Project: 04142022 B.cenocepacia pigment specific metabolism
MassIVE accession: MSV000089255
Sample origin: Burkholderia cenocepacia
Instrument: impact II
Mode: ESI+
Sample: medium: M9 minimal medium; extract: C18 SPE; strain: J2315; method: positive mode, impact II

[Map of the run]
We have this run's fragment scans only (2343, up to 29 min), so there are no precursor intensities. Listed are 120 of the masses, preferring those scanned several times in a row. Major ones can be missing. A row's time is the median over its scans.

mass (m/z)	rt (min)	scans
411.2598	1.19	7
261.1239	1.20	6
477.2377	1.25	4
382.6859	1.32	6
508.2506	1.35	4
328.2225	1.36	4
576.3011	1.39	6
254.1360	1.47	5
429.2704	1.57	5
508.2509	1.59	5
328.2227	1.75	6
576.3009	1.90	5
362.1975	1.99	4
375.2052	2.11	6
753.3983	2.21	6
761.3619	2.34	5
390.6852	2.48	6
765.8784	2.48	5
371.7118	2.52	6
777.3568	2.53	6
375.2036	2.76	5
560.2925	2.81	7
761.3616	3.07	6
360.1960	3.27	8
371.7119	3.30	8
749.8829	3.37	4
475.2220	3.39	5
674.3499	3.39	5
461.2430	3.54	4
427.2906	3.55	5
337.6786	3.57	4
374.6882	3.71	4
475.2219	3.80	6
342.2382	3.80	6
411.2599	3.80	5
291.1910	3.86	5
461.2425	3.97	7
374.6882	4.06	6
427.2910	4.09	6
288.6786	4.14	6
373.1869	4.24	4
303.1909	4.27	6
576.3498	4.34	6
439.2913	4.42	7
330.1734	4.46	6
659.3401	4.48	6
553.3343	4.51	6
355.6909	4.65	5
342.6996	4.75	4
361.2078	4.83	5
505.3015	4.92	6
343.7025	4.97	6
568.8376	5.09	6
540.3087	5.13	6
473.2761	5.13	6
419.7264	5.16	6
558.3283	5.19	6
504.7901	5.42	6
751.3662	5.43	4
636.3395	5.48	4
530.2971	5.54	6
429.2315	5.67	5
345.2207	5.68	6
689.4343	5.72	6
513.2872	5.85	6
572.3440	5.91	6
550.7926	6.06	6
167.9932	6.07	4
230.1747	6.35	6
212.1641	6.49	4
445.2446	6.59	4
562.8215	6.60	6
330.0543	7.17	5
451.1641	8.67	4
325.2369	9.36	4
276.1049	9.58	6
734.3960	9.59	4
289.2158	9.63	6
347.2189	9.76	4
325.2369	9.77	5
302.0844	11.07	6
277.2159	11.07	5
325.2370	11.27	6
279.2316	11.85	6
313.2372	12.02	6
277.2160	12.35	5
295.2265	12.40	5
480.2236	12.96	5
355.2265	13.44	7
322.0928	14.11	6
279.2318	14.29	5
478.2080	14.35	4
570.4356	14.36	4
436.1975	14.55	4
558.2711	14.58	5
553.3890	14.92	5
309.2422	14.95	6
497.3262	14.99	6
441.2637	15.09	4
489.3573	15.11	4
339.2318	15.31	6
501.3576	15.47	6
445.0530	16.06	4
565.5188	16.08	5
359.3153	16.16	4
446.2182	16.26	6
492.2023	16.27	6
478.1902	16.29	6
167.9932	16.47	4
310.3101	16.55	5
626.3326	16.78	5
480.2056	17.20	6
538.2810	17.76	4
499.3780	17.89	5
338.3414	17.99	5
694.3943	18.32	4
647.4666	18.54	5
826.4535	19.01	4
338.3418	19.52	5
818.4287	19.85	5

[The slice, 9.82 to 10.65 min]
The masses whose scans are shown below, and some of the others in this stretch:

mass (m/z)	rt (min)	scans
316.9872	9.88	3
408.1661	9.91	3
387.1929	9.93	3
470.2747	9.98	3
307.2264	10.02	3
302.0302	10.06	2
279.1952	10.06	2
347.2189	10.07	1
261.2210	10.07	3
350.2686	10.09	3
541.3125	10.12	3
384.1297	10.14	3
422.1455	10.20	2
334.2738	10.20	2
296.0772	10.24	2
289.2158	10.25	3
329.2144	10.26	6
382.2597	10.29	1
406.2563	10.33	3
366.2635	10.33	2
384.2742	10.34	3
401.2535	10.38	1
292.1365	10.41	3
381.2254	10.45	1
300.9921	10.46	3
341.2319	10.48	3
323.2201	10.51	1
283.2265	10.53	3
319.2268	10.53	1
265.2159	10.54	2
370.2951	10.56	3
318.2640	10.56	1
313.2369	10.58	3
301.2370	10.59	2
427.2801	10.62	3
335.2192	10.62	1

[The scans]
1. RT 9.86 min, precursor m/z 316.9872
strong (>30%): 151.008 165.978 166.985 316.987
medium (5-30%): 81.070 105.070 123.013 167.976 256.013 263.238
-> Ion C14H9N2OS3+, likely [M+H]+ of C14H8N2OS3; structure open. Confidence 0.86.
Peaks: m/z 123.013 C6H5NS+•; m/z 151.008 C7H5NOS+•; m/z 165.978 C7H4NS2+ (loss of C7H5NOS); m/z 166.985 C7H5NS2+•; m/z 316.987 C14H9N2OS3+ (precursor)
Ranked candidates for C14H8N2OS3 [M+H]+: O=c1sc2ccccc2n1Sc1nc2ccccc2s1 (in silico): 0.10; O=c1sc2ccccc2n1N=c1sc2ccccc2s1 (in silico): 0.05; 2-(1,3-benzothiazol-2-yldisulfanyl)-1,3-benzoxazole, c1ccc2oc(SSc3nc4ccccc4s3)nc2c1: 0.03; something else: 0.82

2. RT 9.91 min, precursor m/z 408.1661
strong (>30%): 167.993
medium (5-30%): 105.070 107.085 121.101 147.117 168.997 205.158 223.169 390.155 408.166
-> Neutral losses: H2O to 390.155. Fragments with one fitting formula: 121.101 C9H13+, 107.085 C8H11+, 105.070 C8H9+.

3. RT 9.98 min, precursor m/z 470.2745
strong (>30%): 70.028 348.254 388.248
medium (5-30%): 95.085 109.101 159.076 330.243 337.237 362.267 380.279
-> Best ion formula, uncertain: C24H40NO8+. Confidence 0.80.
Peaks: m/z 70.028 C3H4NO+; m/z 95.085 C7H11+; m/z 109.101 C8H13+; m/z 330.243 C21H32NO2+ (loss of C3H8O6); m/z 337.237 C20H33O4+ (loss of C4H7NO4); m/z 348.254 C21H34NO3+ (loss of C3H6O5); m/z 362.267 C22H36NO3+ (loss of C2H4O5); m/z 380.279 C22H38NO4+ (loss of C2H2O4); m/z 388.248 C23H34NO4+

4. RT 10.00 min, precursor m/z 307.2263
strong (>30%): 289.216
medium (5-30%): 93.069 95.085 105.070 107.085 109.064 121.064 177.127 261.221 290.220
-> Ion formula C19H31O3+; adduct and structure open. Confidence 1.00.
Peaks: m/z 93.069 C7H9+; m/z 95.085 C7H11+; m/z 105.070 C8H9+; m/z 107.085 C8H11+; m/z 109.064 C7H9O+ (loss of C12H22O2); m/z 121.064 C8H9O+ (loss of C11H22O2); m/z 177.127 C12H17O+ (loss of C7H14O2); m/z 261.221 C18H29O+ (loss of CH2O2); m/z 289.216 C19H29O2+ (loss of H2O)

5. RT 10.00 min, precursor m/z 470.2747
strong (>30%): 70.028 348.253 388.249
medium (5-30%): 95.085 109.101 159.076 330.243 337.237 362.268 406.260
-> Best ion formula, uncertain: C24H40NO8+. Confidence 0.80.
Peaks: m/z 70.028 C3H4NO+; m/z 95.085 C7H11+; m/z 109.101 C8H13+; m/z 330.243 C21H32NO2+ (loss of C3H8O6); m/z 337.237 C20H33O4+ (loss of C4H7NO4); m/z 348.253 C21H34NO3+ (loss of C3H6O5); m/z 362.268 C22H36NO3+ (loss of C2H4O5); m/z 388.249 C23H34NO4+

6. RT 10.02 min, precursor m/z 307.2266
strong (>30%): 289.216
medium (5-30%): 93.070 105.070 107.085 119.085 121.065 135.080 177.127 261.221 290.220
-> Ion formula C19H31O3+; adduct and structure open. Confidence 1.00.
Peaks: m/z 93.070 C7H9+; m/z 105.070 C8H9+; m/z 107.085 C8H11+; m/z 119.085 C9H11+ (loss of C10H20O3); m/z 121.065 C8H9O+ (loss of C11H22O2); m/z 135.080 C9H11O+ (loss of C10H20O2); m/z 177.127 C12H17O+ (loss of C7H14O2); m/z 261.221 C18H29O+ (loss of CH2O2); m/z 289.216 C19H29O2+ (loss of H2O)

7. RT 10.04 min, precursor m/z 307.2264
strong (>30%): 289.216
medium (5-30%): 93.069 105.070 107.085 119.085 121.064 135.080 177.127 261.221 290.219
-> Ion formula C19H31O3+; adduct and structure open. Confidence 1.00.
Peaks: m/z 93.069 C7H9+; m/z 105.070 C8H9+; m/z 107.085 C8H11+; m/z 119.085 C9H11+ (loss of C10H20O3); m/z 121.064 C8H9O+ (loss of C11H22O2); m/z 135.080 C9H11O+ (loss of C10H20O2); m/z 177.127 C12H17O+ (loss of C7H14O2); m/z 261.221 C18H29O+ (loss of CH2O2); m/z 289.216 C19H29O2+ (loss of H2O)

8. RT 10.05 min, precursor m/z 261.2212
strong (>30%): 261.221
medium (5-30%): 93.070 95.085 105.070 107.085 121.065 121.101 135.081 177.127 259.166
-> Ion formula C18H29O+; adduct and structure open. Confidence 1.00.
Peaks: m/z 93.070 C7H9+ (loss of C11H20O); m/z 95.085 C7H11+ (loss of C11H18O); m/z 105.070 C8H9+ (loss of C10H20O); m/z 107.085 C8H11+ (loss of C10H18O); m/z 121.065 C8H9O+ (loss of C10H20); m/z 121.101 C9H13+ (loss of C9H16O); m/z 135.081 C9H11O+ (loss of C9H18); m/z 177.127 C12H17O+ (loss of C6H12); m/z 261.221 C18H29O+ (precursor)

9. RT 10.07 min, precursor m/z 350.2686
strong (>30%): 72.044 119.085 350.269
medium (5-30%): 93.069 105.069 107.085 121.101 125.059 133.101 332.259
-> Ion C21H36NO3+, likely [M+H]+ of C21H35NO3; structure open. Confidence 0.92.
Peaks: m/z 72.044 C3H6NO+; m/z 93.069 C7H9+; m/z 105.069 C8H9+; m/z 107.085 C8H11+; m/z 119.085 C9H11+; m/z 121.101 C9H13+; m/z 125.059 C7H9O2+; m/z 133.101 C10H13+; m/z 350.269 C21H36NO3+ (precursor)

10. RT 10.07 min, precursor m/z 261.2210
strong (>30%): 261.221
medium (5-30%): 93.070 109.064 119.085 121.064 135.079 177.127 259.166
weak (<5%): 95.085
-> Ion formula C18H29O+; adduct and structure open. Confidence 1.00.
Peaks: m/z 93.070 C7H9+ (loss of C11H20O); m/z 95.085 C7H11+ (loss of C11H18O); m/z 109.064 C7H9O+ (loss of C11H20); m/z 119.085 C9H11+ (loss of C9H18O); m/z 121.064 C8H9O+ (loss of C10H20); m/z 177.127 C12H17O+ (loss of C6H12); m/z 261.221 C18H29O+ (precursor)

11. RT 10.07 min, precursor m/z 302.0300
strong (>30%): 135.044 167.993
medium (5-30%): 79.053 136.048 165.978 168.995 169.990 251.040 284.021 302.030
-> Tentatively 2-(1,3-benzothiazol-2-ylsulfanyl)-2-phenylacetic acid, O=C(O)C(Sc1nc2ccccc2s1)c1ccccc1 (C15H11NO2S2, [M+H]+). Confidence 0.61.
Peaks: m/z 79.053 C6H7+; m/z 135.044 C8H7O2+ (loss of C7H5NS2); m/z 165.978 C7H4NS2+ (loss of C8H8O2); m/z 167.993 C7H6NS2+ (loss of C8H6O2); m/z 302.030 C15H12NO2S2+ (precursor)
Ranked candidates for C15H11NO2S2 [M+H]+: 2-(1,3-benzothiazol-2-ylsulfanyl)-2-phenylacetic acid, O=C(O)C(Sc1nc2ccccc2s1)c1ccccc1: 0.61; something else: 0.39

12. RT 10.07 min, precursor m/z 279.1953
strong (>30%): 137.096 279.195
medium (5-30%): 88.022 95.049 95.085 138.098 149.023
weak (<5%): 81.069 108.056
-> Best ion formula, uncertain: C17H27O3+. Confidence 0.53.
Peaks: m/z 81.069 C6H9+ (loss of C11H18O3); m/z 95.049 C6H7O+ (loss of C11H20O2); m/z 95.085 C7H11+ (loss of C10H16O3); m/z 137.096 C9H13O+ (loss of C8H14O2); m/z 279.195 C17H27O3+ (precursor)

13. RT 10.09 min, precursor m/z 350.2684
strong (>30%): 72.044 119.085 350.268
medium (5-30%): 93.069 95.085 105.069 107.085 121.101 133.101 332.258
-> Ion C21H36NO3+, likely [M+H]+ of C21H35NO3; structure open. Confidence 0.92.
Peaks: m/z 72.044 C3H6NO+; m/z 93.069 C7H9+; m/z 95.085 C7H11+; m/z 105.069 C8H9+; m/z 107.085 C8H11+; m/z 119.085 C9H11+; m/z 121.101 C9H13+; m/z 133.101 C10H13+; m/z 332.258 C21H34NO2+ (loss of H2O); m/z 350.268 C21H36NO3+ (precursor)

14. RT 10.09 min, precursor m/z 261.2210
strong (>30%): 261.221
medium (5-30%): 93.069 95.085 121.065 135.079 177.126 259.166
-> Ion formula C18H29O+; adduct and structure open. Confidence 1.00.
Peaks: m/z 93.069 C7H9+ (loss of C11H20O); m/z 95.085 C7H11+ (loss of C11H18O); m/z 121.065 C8H9O+ (loss of C10H20); m/z 135.079 C9H11O+ (loss of C9H18); m/z 177.126 C12H17O+ (loss of C6H12); m/z 261.221 C18H29O+ (precursor)

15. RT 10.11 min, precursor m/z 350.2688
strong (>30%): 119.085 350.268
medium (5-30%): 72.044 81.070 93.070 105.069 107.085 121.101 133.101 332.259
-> Ion C21H36NO3+, likely [M+H]+ of C21H35NO3; structure open. Confidence 0.92.
Peaks: m/z 72.044 C3H6NO+; m/z 81.070 C6H9+; m/z 93.070 C7H9+; m/z 105.069 C8H9+; m/z 107.085 C8H11+; m/z 119.085 C9H11+; m/z 121.101 C9H13+; m/z 133.101 C10H13+; m/z 332.259 C21H34NO2+ (loss of H2O); m/z 350.268 C21H36NO3+ (precursor)

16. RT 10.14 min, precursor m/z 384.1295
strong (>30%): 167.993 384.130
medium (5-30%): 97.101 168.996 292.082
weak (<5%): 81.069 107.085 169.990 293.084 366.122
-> Ion C18H26NO4S2+, likely [M+H]+ of C18H25NO4S2; structure open. Confidence 0.87. Class: Benzothiazoles.
Peaks: m/z 97.101 C7H13+; m/z 167.993 C7H6NS2+; m/z 169.990 C6H4NO3S+; m/z 292.082 C15H18NOS2+ (loss of C3H8O3); m/z 384.130 C18H26NO4S2+ (precursor)
Ranked candidates for C18H25NO4S2 [M+H]+: O=C(CCCCCCCSc1nc2ccccc2s1)OCC(O)CO (in silico): 0.17; something else: 0.83

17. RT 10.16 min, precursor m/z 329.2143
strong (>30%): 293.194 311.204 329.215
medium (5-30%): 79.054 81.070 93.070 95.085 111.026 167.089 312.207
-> Best ion formula, uncertain: C18H33O3S+. Confidence 0.76.
Peaks: m/z 79.054 C6H7+; m/z 81.070 C6H9+; m/z 93.070 C7H9+; m/z 95.085 C7H11+; m/z 111.026 C6H7S+; m/z 167.089 C10H15S+ (loss of C8H18O3); m/z 293.194 C18H29OS+ (loss of 2 H2O); m/z 311.204 C18H31O2S+ (loss of H2O); m/z 329.215 C18H33O3S+ (precursor)

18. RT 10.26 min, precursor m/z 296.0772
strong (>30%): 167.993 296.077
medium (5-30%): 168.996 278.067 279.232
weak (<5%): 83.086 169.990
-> Ion C14H18NO2S2+, likely [M+H]+ of C14H17NO2S2; structure open. Confidence 0.96.
Peaks: m/z 83.086 C6H11+; m/z 167.993 C7H6NS2+ (loss of C7H12O2); m/z 278.067 C14H16NOS2+ (loss of H2O); m/z 296.077 C14H18NO2S2+ (precursor)
Ranked candidates for C14H17NO2S2 [M+H]+: O=C(O)CCCCCCSc1nc2ccccc2s1 (in silico): 0.23; something else: 0.77

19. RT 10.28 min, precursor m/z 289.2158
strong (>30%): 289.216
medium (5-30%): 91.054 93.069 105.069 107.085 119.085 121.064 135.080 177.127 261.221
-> Ion formula C19H29O2+; adduct and structure open. Confidence 1.00.
Peaks: m/z 91.054 C7H7+ (loss of C12H22O2); m/z 93.069 C7H9+ (loss of C12H20O2); m/z 105.069 C8H9+ (loss of C11H20O2); m/z 107.085 C8H11+ (loss of C11H18O2); m/z 119.085 C9H11+ (loss of C10H18O2); m/z 121.064 C8H9O+ (loss of C11H20O); m/z 135.080 C9H11O+ (loss of C10H18O); m/z 177.127 C12H17O+ (loss of C7H12O); m/z 261.221 C18H29O+ (loss of CO); m/z 289.216 C19H29O2+ (precursor)

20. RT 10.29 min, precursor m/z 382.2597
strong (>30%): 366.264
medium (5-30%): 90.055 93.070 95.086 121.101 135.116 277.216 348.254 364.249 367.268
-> Ranked ion formulas (unconfirmed): C21H36NO5+ 0.80. Top candidate: [M+H]+ of C21H35NO5. Under C21H36NO5+: fragment formulas: 364.249 C21H34NO4+, 277.216 C18H29O2+, 135.116 C10H15+, 121.101 C9H13+, 95.086 C7H11+, 93.070 C7H9+, 90.055 C3H8NO2+. Neutral losses: H2O to 364.249.

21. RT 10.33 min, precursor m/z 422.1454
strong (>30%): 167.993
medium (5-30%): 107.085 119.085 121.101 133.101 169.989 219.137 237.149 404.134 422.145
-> Fragments with one fitting formula: 133.101 C10H13+, 121.101 C9H13+, 119.085 C9H11+, 107.085 C8H11+.

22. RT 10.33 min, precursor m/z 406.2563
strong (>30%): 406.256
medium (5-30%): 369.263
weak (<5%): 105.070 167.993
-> Ion C21H37NNaO5+, likely [M+Na]+ of C21H37NO5; structure open. Another ion of the same compound would help confirm this. Confidence 0.85.
Peaks: m/z 105.070 C8H9+; m/z 369.263 C21H37O5+ (loss of NNa); m/z 406.256 C21H37NNaO5+ (precursor)

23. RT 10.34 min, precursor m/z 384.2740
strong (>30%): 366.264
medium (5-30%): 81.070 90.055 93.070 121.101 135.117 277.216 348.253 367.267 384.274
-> Elutes with scan 22, and together they fit one molecule, C21H37NO5, as [M+Na]+ there and [M+H]+ here. The ion is then C21H38NO5+.
Peaks: m/z 81.070 C6H9+; m/z 90.055 C3H8NO2+; m/z 93.070 C7H9+; m/z 121.101 C9H13+; m/z 135.117 C10H15+; m/z 277.216 C18H29O2+ (loss of C3H9NO3); m/z 348.253 C21H34NO3+ (loss of 2 H2O); m/z 366.264 C21H36NO4+ (loss of H2O); m/z 384.274 C21H38NO5+ (precursor)

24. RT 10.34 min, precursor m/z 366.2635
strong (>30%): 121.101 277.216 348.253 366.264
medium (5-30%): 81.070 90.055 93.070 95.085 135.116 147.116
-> Ion formula C21H36NO4+; adduct and structure open. Confidence 0.99.
Peaks: m/z 81.070 C6H9+; m/z 90.055 C3H8NO2+; m/z 93.070 C7H9+; m/z 95.085 C7H11+; m/z 121.101 C9H13+; m/z 135.116 C10H15+; m/z 147.116 C11H15+; m/z 277.216 C18H29O2+ (loss of C3H7NO2); m/z 348.253 C21H34NO3+ (loss of H2O); m/z 366.264 C21H36NO4+ (precursor)

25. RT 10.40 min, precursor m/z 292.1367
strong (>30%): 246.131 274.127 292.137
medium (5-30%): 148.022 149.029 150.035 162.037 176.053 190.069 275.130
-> Ion C16H22NO2S+, likely [M+H]+ of C16H21NO2S; structure open. Confidence 0.97.
Peaks: m/z 148.022 C8H6NS+ (loss of C8H16O2); m/z 149.029 C8H7NS+•; m/z 162.037 C9H8NS+ (loss of C7H14O2); m/z 176.053 C10H10NS+ (loss of C6H12O2); m/z 246.131 C15H20NS+ (loss of CH2O2); m/z 292.137 C16H22NO2S+ (precursor)
Ranked candidates for C16H21NO2S [M+H]+: O=C(O)CCCCCCCCc1nc2ccccc2s1 (in silico): 0.22; something else: 0.78

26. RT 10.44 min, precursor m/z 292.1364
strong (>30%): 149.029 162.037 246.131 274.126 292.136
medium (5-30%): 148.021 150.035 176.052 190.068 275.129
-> Ion C16H22NO2S+, likely [M+H]+ of C16H21NO2S; structure open. Confidence 0.95.
Peaks: m/z 148.021 C8H6NS+ (loss of C8H16O2); m/z 149.029 C8H7NS+•; m/z 162.037 C9H8NS+ (loss of C7H14O2); m/z 176.052 C10H10NS+ (loss of C6H12O2); m/z 190.068 C11H12NS+ (loss of C5H10O2); m/z 246.131 C15H20NS+ (loss of CH2O2); m/z 274.126 C16H20NOS+ (loss of H2O); m/z 292.136 C16H22NO2S+ (precursor)
Ranked candidates for C16H21NO2S [M+H]+: O=C(O)CCCCCCCCc1nc2ccccc2s1 (in silico): 0.22; something else: 0.78

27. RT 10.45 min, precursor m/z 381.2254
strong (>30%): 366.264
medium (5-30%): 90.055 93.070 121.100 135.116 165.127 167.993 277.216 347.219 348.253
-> Fragments with one fitting formula: 165.127 C11H17O+, 135.116 C10H15+, 121.100 C9H13+, 93.070 C7H9+, 90.055 C3H8NO2+.

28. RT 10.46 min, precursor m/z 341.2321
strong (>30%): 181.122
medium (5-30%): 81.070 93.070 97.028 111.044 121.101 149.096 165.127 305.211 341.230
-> Ion formula C19H33O5+; adduct and structure open. Confidence 0.97.
Peaks: m/z 81.070 C6H9+; m/z 93.070 C7H9+; m/z 97.028 C5H5O2+; m/z 111.044 C6H7O2+; m/z 121.101 C9H13+; m/z 149.096 C10H13O+ (loss of C9H20O4); m/z 165.127 C11H17O+ (loss of C8H16O4); m/z 181.122 C11H17O2+ (loss of C8H16O3); m/z 305.211 C19H29O3+ (loss of 2 H2O); m/z 341.230 C19H33O5+ (precursor)

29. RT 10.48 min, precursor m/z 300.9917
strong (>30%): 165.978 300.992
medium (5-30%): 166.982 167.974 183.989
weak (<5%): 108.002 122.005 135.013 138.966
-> Ion C14H9N2S3+, likely [M+H]+ of C14H8N2S3; structure open. Confidence 0.97.
Peaks: m/z 165.978 C7H4NS2+ (loss of C7H5NS); m/z 300.992 C14H9N2S3+ (precursor)
Ranked candidates for C14H8N2S3 [M+H]+: 2-(1,3-benzothiazol-2-ylsulfanyl)-1,3-benzothiazole, c1ccc2sc(Sc3nc4ccccc4s3)nc2c1: 0.28; 1-isothiocyanato-4-(4-isothiocyanatophenyl)sulfanylbenzene, S=C=Nc1ccc(Sc2ccc(N=C=S)cc2)cc1: 0.06; something else: 0.66

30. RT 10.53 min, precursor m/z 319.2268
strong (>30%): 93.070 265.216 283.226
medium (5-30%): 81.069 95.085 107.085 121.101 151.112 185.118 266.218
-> Precursor ion composition C20H31O3+; no structure assigned.
Peaks: m/z 81.069 C6H9+; m/z 93.070 C7H9+; m/z 95.085 C7H11+; m/z 107.085 C8H11+; m/z 121.101 C9H13+ (loss of C11H18O3); m/z 151.112 C10H15O+ (loss of C10H16O2); m/z 185.118 C10H17O3+ (loss of C10H14); m/z 265.216 C17H29O2+ (loss of C3H2O)

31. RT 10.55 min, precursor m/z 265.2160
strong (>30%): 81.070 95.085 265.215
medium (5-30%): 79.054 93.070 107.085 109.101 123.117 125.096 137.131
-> Ion formula C17H29O2+; adduct and structure open. Confidence 1.00.
Peaks: m/z 79.054 C6H7+ (loss of C11H22O2); m/z 81.070 C6H9+ (loss of C11H20O2); m/z 93.070 C7H9+ (loss of C10H20O2); m/z 95.085 C7H11+ (loss of C10H18O2); m/z 107.085 C8H11+ (loss of C9H18O2); m/z 109.101 C8H13+ (loss of C9H16O2); m/z 123.117 C9H15+ (loss of C8H14O2); m/z 125.096 C8H13O+ (loss of C9H16O); m/z 137.131 C10H17+ (loss of C7H12O2); m/z 265.215 C17H29O2+ (precursor)

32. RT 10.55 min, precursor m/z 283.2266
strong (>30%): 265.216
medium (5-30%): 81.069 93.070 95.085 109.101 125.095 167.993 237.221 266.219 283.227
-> Ion formula C17H31O3+; adduct and structure open. Confidence 0.99.
Peaks: m/z 81.069 C6H9+; m/z 93.070 C7H9+ (loss of C10H22O3); m/z 95.085 C7H11+ (loss of C10H20O3); m/z 109.101 C8H13+ (loss of C9H18O3); m/z 125.095 C8H13O+ (loss of C9H18O2); m/z 237.221 C16H29O+ (loss of CH2O2); m/z 265.216 C17H29O2+ (loss of H2O); m/z 283.227 C17H31O3+ (precursor)

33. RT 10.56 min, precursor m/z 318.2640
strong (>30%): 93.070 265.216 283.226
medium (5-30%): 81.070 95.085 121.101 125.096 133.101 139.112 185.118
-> Best ion formula, uncertain: C17H36NO4+. Confidence 0.57.
Peaks: m/z 81.070 C6H9+; m/z 93.070 C7H9+; m/z 95.085 C7H11+; m/z 121.101 C9H13+; m/z 125.096 C8H13O+; m/z 133.101 C10H13+; m/z 139.112 C9H15O+; m/z 265.216 C17H29O2+ (loss of 2 H2O + NH3); m/z 283.226 C17H31O3+ (loss of H2O + NH3)

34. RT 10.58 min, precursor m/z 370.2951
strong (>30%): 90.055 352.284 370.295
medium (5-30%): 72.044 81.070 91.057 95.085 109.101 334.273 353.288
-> Ion formula C21H40NO4+; adduct and structure open. Confidence 1.00.
Peaks: m/z 72.044 C3H6NO+; m/z 81.070 C6H9+; m/z 90.055 C3H8NO2+; m/z 95.085 C7H11+; m/z 109.101 C8H13+; m/z 334.273 C21H36NO2+ (loss of 2 H2O); m/z 352.284 C21H38NO3+ (loss of H2O); m/z 370.295 C21H40NO4+ (precursor)

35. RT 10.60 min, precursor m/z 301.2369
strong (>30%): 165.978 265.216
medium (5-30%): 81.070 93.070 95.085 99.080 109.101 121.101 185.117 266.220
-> Ion C17H33O4+, likely [M+H]+ of C17H32O4; structure open. Confidence 0.98.
Peaks: m/z 81.070 C6H9+; m/z 93.070 C7H9+; m/z 95.085 C7H11+; m/z 99.080 C6H11O+; m/z 109.101 C8H13+ (loss of C9H20O4); m/z 121.101 C9H13+; m/z 185.117 C10H17O3+ (loss of C7H16O); m/z 265.216 C17H29O2+ (loss of 2 H2O)

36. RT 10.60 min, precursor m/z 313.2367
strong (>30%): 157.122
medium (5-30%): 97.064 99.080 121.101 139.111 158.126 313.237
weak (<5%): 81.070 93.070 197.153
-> Ion formula C18H33O4+; adduct and structure open. Confidence 1.00.
Peaks: m/z 93.070 C7H9+; m/z 97.064 C6H9O+; m/z 99.080 C6H11O+; m/z 121.101 C9H13+ (loss of C9H20O4); m/z 139.111 C9H15O+ (loss of C9H18O3); m/z 157.122 C9H17O2+ (loss of C9H16O2); m/z 313.237 C18H33O4+ (precursor)

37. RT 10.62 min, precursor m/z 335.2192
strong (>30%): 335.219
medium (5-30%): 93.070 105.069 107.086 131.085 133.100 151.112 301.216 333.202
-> Ion C18H32NaO4+, likely [M+Na]+ of C18H32O4; structure open. Confidence 0.74.
Peaks: m/z 93.070 C7H9+; m/z 105.069 C8H9+; m/z 107.086 C8H11+; m/z 131.085 C10H11+; m/z 133.100 C10H13+; m/z 151.112 C10H15O+ (loss of C8H17NaO3); m/z 335.219 C18H32NaO4+ (precursor)

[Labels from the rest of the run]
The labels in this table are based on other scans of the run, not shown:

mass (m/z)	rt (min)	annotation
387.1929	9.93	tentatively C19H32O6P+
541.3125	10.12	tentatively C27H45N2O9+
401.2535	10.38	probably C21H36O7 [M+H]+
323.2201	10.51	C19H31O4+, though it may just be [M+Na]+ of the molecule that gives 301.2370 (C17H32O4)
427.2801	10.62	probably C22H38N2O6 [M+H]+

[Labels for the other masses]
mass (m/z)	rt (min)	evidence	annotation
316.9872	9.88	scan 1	probably C14H8N2OS3 [M+H]+
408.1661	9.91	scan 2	unlabelled
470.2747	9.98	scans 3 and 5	tentatively C24H40NO8+
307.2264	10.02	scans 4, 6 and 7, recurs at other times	C19H31O3+ (perhaps background, or a peak's tail)
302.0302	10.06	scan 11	tentatively 2-(1,3-benzothiazol-2-ylsulfanyl)-2-phenylacetic acid, C15H11NO2S2 [M+H]+
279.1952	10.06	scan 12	tentatively C17H27O3+
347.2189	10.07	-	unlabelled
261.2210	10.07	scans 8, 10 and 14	C18H29O+
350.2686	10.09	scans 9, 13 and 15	probably C21H35NO3 [M+H]+
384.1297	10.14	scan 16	probably C18H25NO4S2 [M+H]+
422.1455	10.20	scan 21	unlabelled
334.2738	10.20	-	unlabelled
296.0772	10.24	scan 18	probably C14H17NO2S2 [M+H]+
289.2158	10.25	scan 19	C19H29O2+
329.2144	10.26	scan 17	tentatively C18H33O3S+
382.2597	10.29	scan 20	unlabelled
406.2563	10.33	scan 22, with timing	probably [M+Na]+ of the molecule that gives 384.2742 (C21H37NO5)
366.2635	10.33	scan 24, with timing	probably [M+H-H2O]+ of the molecule that gives 384.2742 (C21H37NO5)
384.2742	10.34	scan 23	probably C21H37NO5 [M+H]+
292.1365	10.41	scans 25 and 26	probably C16H21NO2S [M+H]+
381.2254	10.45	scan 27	unlabelled
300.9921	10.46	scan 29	probably C14H8N2S3 [M+H]+
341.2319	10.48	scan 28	C19H33O5+
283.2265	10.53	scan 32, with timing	probably [M+H-H2O]+ of the molecule that gives 301.2370 (C17H32O4)
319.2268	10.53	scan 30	C20H31O3+
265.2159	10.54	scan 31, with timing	probably [M+H-2H2O]+ of the molecule that gives 301.2370 (C17H32O4)
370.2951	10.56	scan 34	C21H40NO4+
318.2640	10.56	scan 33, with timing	probably [M+NH4]+ of the molecule that gives 301.2370 (C17H32O4)
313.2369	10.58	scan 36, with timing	probably [M+H]+ of the molecule that gives 335.2192 (C18H32O4)
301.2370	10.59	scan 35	probably C17H32O4 [M+H]+
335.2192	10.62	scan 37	probably C18H32O4 [M+Na]+

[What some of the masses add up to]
- At 10.34 min, 3 masses probably come from one molecule, C21H37NO5: 384.2742 [M+H]+, 406.2563 [M+Na]+ and 366.2635 [M+H-H2O]+.
- At 10.59 min, 4 masses probably come from one molecule, C17H32O4: 301.2370 [M+H]+, 318.2640 [M+NH4]+, 283.2265 [M+H-H2O]+ and 265.2159 [M+H-2H2O]+.
- At 10.62 min, 2 masses probably come from one molecule, C18H32O4: 335.2192 [M+Na]+ and 313.2369 [M+H]+.